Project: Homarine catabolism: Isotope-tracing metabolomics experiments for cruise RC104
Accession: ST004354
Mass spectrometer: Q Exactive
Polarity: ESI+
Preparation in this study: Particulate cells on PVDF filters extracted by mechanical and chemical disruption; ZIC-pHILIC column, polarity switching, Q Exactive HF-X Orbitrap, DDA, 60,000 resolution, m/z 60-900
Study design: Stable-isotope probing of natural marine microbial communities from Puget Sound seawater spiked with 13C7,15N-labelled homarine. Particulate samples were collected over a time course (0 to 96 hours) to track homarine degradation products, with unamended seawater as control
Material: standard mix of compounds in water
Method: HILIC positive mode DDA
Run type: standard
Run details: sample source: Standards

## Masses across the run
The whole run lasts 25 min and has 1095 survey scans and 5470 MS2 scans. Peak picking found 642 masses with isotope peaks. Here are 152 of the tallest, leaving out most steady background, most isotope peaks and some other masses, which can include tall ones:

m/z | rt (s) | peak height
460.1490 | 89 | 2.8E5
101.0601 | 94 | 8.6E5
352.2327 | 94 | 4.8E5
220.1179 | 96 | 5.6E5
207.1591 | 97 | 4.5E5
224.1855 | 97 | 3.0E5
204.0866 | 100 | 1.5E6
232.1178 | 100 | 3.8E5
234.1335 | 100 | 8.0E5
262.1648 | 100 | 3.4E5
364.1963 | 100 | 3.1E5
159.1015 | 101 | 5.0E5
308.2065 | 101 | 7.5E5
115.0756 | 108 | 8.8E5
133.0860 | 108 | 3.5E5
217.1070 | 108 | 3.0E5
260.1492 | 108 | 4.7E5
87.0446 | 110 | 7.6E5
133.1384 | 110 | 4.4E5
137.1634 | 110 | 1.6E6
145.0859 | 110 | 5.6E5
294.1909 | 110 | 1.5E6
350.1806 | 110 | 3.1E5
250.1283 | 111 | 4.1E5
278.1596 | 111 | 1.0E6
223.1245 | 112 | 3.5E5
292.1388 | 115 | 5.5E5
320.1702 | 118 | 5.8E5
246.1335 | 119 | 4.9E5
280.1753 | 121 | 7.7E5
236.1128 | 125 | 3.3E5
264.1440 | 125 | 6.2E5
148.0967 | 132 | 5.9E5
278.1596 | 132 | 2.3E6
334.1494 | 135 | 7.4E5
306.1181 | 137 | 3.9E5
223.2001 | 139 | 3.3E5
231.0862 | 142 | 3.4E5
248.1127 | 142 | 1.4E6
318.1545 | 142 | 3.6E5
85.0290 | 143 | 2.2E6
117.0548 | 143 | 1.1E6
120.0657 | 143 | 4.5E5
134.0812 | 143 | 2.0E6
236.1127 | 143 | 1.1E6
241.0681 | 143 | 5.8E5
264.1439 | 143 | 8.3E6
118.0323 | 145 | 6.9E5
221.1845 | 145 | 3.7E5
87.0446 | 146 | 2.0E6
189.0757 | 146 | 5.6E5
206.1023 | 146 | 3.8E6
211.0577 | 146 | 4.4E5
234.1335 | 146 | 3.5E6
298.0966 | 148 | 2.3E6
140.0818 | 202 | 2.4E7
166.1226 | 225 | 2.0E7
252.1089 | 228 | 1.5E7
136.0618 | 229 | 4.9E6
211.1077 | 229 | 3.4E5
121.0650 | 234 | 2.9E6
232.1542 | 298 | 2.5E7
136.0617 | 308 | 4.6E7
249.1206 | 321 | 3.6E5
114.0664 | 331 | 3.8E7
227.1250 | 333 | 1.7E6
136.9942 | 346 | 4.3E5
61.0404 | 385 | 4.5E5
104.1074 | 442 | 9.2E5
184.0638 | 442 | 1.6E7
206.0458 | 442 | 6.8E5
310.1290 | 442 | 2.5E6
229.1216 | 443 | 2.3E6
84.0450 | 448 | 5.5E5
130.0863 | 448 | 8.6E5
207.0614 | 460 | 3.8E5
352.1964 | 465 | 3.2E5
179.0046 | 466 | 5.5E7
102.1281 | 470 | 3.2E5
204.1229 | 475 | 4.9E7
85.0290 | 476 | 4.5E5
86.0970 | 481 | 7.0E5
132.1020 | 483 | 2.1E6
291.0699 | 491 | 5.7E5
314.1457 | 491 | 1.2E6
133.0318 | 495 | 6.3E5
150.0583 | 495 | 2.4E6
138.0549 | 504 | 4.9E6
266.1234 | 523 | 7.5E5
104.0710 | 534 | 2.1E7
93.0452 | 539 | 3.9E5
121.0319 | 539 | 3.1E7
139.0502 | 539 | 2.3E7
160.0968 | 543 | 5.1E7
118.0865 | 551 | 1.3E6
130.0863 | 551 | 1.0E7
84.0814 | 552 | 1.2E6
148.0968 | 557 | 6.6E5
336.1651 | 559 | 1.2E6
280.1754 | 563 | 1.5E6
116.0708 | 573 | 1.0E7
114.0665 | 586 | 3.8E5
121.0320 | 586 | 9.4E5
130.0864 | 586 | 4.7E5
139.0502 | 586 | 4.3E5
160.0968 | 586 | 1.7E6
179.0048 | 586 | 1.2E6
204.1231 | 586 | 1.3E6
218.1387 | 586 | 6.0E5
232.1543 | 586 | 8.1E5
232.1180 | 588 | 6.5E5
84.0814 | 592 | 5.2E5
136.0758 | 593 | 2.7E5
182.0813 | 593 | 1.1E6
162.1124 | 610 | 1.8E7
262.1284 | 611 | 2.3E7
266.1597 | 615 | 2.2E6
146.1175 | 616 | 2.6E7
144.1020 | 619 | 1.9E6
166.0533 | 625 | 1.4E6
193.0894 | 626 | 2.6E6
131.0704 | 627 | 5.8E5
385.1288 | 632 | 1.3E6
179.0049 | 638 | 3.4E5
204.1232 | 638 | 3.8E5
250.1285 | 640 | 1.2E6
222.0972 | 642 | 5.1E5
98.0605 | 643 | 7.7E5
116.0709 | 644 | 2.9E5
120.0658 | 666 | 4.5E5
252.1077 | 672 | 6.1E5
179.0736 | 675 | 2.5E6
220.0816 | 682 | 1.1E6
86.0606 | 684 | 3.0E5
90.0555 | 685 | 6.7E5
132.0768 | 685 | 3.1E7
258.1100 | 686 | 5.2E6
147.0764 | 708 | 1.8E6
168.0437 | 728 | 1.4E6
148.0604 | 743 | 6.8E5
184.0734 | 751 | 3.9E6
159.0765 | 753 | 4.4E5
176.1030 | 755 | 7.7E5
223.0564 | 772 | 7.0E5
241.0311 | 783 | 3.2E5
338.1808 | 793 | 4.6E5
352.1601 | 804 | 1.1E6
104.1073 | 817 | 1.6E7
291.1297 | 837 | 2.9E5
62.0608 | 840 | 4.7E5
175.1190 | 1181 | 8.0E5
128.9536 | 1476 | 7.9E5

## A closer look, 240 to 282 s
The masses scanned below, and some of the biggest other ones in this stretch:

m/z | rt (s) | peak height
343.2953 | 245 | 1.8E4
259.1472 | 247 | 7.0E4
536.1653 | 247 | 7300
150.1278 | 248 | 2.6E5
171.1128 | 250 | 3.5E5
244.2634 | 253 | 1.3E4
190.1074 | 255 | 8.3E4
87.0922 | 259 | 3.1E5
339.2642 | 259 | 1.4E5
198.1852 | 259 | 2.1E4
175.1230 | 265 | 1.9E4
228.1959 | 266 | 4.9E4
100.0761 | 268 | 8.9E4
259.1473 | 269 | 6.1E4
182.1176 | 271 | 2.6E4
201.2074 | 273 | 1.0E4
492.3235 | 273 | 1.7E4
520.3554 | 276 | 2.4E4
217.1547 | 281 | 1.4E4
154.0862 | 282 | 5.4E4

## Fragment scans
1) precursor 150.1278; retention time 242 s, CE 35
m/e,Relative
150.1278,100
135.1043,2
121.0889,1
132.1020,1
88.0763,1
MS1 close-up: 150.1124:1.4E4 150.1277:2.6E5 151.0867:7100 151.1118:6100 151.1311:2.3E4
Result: The ion is C10H16N+. (p = 0.99).
Peak formulas, by exact mass:
- 150.1278 C10H16N+ (precursor)
- 135.1043 C9H13N+•
- 121.0889 C8H11N+•

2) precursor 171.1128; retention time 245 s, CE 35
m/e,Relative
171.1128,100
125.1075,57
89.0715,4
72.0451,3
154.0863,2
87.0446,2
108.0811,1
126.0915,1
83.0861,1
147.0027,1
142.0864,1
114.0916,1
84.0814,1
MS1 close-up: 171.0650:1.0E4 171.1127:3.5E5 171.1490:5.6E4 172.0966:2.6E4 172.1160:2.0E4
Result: C8H15N2O2+; most likely C8H14N2O2 as [M+H]+. No structure assigned. (p = 0.85).
Peak formulas, by exact mass:
- 171.1128 C8H15N2O2+ (precursor)
- 154.0863 C8H12NO2+ (NH3 lost)
- 125.1075 C7H13N2+ (CH2O2 lost)
- 89.0715 C3H9N2O+ (C5H6O lost)
- 72.0451 C3H6NO+ (C5H9NO lost)

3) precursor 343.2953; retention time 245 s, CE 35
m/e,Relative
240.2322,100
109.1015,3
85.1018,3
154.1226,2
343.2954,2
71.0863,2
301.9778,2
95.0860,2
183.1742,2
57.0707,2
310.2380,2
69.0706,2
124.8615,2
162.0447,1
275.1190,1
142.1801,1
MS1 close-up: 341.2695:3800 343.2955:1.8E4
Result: [M]+ of Lauramidopropyl betaine (C19H39N2O3); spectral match. CCCCCCCCCCCC(=O)NCCC[N+](C)(C)CC(=O)O Branching and double-bond position are not determined by this spectrum. (Carboxylic acids and derivatives).
Peak formulas, by exact mass:
- 343.2954 C19H39N2O3+ (precursor)
- 240.2322 C15H30NO+
- 109.1015 C8H13+
- 95.0860 C7H11+
- 85.1018 C6H13+
- 71.0863 C5H11+
- 57.0707 C4H9+

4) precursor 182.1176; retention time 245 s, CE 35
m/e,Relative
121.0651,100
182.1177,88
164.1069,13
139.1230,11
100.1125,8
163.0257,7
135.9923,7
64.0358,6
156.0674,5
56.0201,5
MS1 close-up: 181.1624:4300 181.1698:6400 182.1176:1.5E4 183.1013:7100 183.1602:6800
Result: C10H16NO2+; most likely C10H15NO2 as [M+H]+. No structure assigned. (p = 0.95).
Peak formulas, by exact mass:
- 182.1177 C10H16NO2+ (precursor)
- 164.1069 C10H14NO+ (H2O lost)
- 121.0651 C8H9O+ (C2H7NO lost)
- 100.1125 C6H14N+ (C4H2O2 lost)
Structure candidates for C10H15NO2 [M+H]+, most likely first:
- 4-[2-(2-hydroxyethylamino)ethyl]phenol, OCCNCCc1ccc(O)cc1 (0.44)
- other (0.56)

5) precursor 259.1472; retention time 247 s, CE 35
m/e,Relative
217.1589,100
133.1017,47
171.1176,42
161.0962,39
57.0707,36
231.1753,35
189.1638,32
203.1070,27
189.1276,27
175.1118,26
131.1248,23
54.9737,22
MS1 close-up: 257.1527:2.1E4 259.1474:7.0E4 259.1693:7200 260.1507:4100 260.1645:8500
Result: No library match. No formula scored well. Small ions: 171.1176 C13H15+, 133.1017 C10H13+.

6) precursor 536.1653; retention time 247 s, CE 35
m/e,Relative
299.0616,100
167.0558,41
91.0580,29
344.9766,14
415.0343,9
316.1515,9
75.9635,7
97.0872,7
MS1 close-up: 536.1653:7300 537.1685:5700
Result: Likely siloxane background ion. (p = 0.95)

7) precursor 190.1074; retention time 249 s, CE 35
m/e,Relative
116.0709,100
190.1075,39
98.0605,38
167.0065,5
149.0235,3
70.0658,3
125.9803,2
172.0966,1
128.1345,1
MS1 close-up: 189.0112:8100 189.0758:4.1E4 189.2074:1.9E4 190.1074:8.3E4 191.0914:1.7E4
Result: The ion is C8H16NO4+. (p = 1.00). Class: Carboxylic acids and derivatives.
Peak formulas, by exact mass:
- 190.1075 C8H16NO4+ (precursor)
- 116.0709 C5H10NO2+ (C3H6O2 lost)
- 98.0605 C5H8NO+ (C3H8O3 lost)

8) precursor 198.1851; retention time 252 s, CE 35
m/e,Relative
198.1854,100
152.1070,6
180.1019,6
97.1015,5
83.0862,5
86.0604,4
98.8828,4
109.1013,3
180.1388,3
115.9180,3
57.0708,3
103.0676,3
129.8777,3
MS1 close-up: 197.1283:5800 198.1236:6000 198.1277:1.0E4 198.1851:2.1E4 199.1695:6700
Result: The ion is C12H24NO+. This scan alone may not settle the call. The spectrum may be mixed.

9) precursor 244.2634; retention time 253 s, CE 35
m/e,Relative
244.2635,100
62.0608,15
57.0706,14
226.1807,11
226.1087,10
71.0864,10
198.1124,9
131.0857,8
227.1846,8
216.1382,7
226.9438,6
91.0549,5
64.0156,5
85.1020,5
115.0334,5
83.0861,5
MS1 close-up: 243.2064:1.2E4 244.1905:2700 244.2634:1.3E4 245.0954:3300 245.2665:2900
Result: C15H34NO+; most likely C15H33NO as [M+H]+. No structure assigned.

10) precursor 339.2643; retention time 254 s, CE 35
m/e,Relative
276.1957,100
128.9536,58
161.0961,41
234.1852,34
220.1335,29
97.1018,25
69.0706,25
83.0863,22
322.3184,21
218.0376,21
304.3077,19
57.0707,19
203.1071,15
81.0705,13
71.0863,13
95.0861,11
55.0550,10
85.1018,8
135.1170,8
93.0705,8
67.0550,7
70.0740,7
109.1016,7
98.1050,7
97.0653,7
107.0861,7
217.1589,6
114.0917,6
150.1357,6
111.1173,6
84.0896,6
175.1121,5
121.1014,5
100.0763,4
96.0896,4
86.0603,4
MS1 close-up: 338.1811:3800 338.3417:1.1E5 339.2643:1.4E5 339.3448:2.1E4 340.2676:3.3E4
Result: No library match. No formula scored well. Small ions: 135.1170 C10H15+, 114.0917 C6H12NO+, 111.1173 C8H15+, 109.1016 C8H13+, 107.0861 C8H11+, 97.1018 C7H13+, 97.0653 C6H9O+, 95.0861 C7H11+, 93.0705 C7H9+, 85.1018 C6H13+, 83.0863 C6H11+, 81.0705 C6H9+.

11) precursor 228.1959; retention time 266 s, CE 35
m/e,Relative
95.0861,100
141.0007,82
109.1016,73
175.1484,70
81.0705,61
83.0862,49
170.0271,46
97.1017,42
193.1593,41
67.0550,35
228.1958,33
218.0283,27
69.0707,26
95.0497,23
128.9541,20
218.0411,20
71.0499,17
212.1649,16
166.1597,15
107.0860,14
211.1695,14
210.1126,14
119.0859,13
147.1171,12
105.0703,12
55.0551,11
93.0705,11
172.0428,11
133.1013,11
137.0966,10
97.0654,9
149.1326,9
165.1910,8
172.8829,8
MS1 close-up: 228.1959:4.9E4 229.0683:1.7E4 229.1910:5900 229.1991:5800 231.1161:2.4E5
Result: C13H26NO2+; most likely C13H25NO2 as [M+H]+. No structure assigned. (p = 0.72).
Peak formulas, by exact mass:
- 228.1958 C13H26NO2+ (precursor)
- 212.1649 C12H22NO2+ (CH4 lost)
- 211.1695 C13H23O2+ (NH3 lost)
- 193.1593 C13H21O+ (H2O + NH3 lost)
- 175.1484 C13H19+ (2 H2O + NH3 lost)
- 166.1597 C11H20N+ (C2H6O2 lost)
- 149.1326 C11H17+
- 147.1171 C11H15+
- 133.1013 C10H13+
- 119.0859 C9H11+
- 109.1016 C8H13+
- 107.0860 C8H11+
- 105.0703 C8H9+
- 97.1017 C7H13+
- 97.0654 C6H9O+
- 95.0861 C7H11+
- 95.0497 C6H7O+
- 93.0705 C7H9+
- 83.0862 C6H11+
- 81.0705 C6H9+
- 71.0499 C4H7O+
- 69.0707 C5H9+
- 67.0550 C5H7+
- 55.0551 C4H7+
Structure candidates for C13H25NO2 [M+H]+, most likely first:
- 13-aminotridec-8-enoic acid, NCCCCC=CCCCCCCC(=O)O (0.33)
- other (0.67)

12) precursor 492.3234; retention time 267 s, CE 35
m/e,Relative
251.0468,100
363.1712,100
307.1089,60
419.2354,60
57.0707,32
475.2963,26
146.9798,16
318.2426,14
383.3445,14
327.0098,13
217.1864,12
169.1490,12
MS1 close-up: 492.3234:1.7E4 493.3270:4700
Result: C28H47NO4P+; most likely C28H43O4P as [M+NH4]+. No structure assigned.

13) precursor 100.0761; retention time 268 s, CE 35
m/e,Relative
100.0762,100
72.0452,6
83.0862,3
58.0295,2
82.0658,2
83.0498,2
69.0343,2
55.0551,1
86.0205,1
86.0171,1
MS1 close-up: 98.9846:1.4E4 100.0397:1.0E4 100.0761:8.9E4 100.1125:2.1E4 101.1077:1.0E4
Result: C5H10NO+; most likely C5H9NO as [M+H]+. No structure assigned. (p = 0.86).
Peak formulas, by exact mass:
- 100.0762 C5H10NO+ (precursor)
- 83.0498 C5H7O+ (NH3 lost)
- 82.0658 C5H8N+ (H2O lost)
- 72.0452 C3H6NO+ (C2H4 lost)
- 69.0343 C4H5O+ (CH5N lost)
- 58.0295 C2H4NO+ (C3H6 lost)
- 55.0551 C4H7+ (CH3NO lost)
Structure candidates for C5H9NO [M+H]+, most likely first:
- Butyl isocyanate, CCCCN=C=O (0.16)
- 4-ethylazetidin-2-one, CCC1CC(=O)N1 (0.07)
- other (0.77)

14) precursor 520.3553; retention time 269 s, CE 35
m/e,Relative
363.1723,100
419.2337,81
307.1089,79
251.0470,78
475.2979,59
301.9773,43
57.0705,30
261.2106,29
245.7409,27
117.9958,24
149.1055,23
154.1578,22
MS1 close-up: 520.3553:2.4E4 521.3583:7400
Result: Best ion formula, uncertain: C30H51NO4P+.

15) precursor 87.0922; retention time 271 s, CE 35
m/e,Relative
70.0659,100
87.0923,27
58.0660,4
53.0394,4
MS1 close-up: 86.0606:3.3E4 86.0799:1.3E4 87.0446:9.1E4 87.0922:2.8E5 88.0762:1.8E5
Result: C4H11N2+; most likely C4H10N2 as [M+H]+. No structure assigned. (p = 0.87).
Peak formulas, by exact mass:
- 87.0923 C4H11N2+ (precursor)
- 70.0659 C4H8N+ (NH3 lost)

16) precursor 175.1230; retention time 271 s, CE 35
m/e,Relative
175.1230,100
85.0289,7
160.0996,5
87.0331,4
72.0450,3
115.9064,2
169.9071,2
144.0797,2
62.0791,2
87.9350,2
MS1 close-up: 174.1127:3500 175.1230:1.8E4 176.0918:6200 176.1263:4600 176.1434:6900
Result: Best ion formula, uncertain: C11H15N2+. This scan alone may not settle the call.

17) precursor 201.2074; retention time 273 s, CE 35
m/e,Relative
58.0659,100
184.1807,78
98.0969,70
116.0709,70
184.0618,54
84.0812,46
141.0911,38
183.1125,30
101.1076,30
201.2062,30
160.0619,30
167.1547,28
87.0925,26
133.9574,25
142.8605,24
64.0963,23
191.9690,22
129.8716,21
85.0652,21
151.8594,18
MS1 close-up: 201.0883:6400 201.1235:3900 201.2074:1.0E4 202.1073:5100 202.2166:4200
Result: C10H25N4+; most likely C10H24N4 as [M+H]+. No structure assigned. The spectrum may be mixed.

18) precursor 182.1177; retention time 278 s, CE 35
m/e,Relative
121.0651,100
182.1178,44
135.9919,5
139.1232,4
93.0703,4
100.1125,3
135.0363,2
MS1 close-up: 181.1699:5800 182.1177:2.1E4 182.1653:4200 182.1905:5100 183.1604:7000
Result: The ion is C10H16NO2+. (p = 1.00).
Peak formulas, by exact mass:
- 182.1178 C10H16NO2+ (precursor)
- 121.0651 C8H9O+ (C2H7NO lost)

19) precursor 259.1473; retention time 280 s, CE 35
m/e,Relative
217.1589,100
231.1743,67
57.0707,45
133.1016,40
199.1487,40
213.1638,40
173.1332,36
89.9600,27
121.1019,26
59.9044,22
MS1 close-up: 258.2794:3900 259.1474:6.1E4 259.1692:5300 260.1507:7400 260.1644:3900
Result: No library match. No formula scored well. Small ions: 133.1016 C10H13+, 121.1019 C9H13+.

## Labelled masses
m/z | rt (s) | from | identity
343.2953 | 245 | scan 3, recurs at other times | putatively Lauramidopropyl betaine or an isomer, C19H39N2O3 [M]+, usually a lab contaminant (perhaps background, or a peak's tail)
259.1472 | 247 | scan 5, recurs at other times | not assigned (perhaps background, or a peak's tail)
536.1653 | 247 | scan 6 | probably a siloxane background ion
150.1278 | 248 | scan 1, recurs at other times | C10H16N+ (perhaps background, or a peak's tail)
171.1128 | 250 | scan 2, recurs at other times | probably C8H14N2O2 [M+H]+ (perhaps background, or a peak's tail)
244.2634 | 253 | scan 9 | probably C15H33NO [M+H]+
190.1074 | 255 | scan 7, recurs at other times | C8H16NO4+ (perhaps background, or a peak's tail)
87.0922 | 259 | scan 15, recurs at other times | probably C4H10N2 [M+H]+ (perhaps background, or a peak's tail)
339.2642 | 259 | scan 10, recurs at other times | not assigned (perhaps background, or a peak's tail)
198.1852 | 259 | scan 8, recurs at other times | probably C12H24NO+ (the spectrum may be mixed) (perhaps background, or a peak's tail)
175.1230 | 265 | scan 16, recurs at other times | tentatively C11H15N2+ (perhaps background, or a peak's tail)
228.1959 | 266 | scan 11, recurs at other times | probably C13H25NO2 [M+H]+ (perhaps background, or a peak's tail)
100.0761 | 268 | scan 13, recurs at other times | probably C5H9NO [M+H]+ (perhaps background, or a peak's tail)
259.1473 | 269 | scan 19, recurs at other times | not assigned (perhaps background, or a peak's tail)
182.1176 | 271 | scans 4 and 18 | probably C10H15NO2 [M+H]+
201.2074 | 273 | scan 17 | probably C10H24N4 [M+H]+ (the spectrum may be mixed)
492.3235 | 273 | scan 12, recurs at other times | probably C28H43O4P [M+NH4]+ (perhaps background, or a peak's tail)
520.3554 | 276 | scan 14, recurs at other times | tentatively C30H51NO4P+ (perhaps background, or a peak's tail)
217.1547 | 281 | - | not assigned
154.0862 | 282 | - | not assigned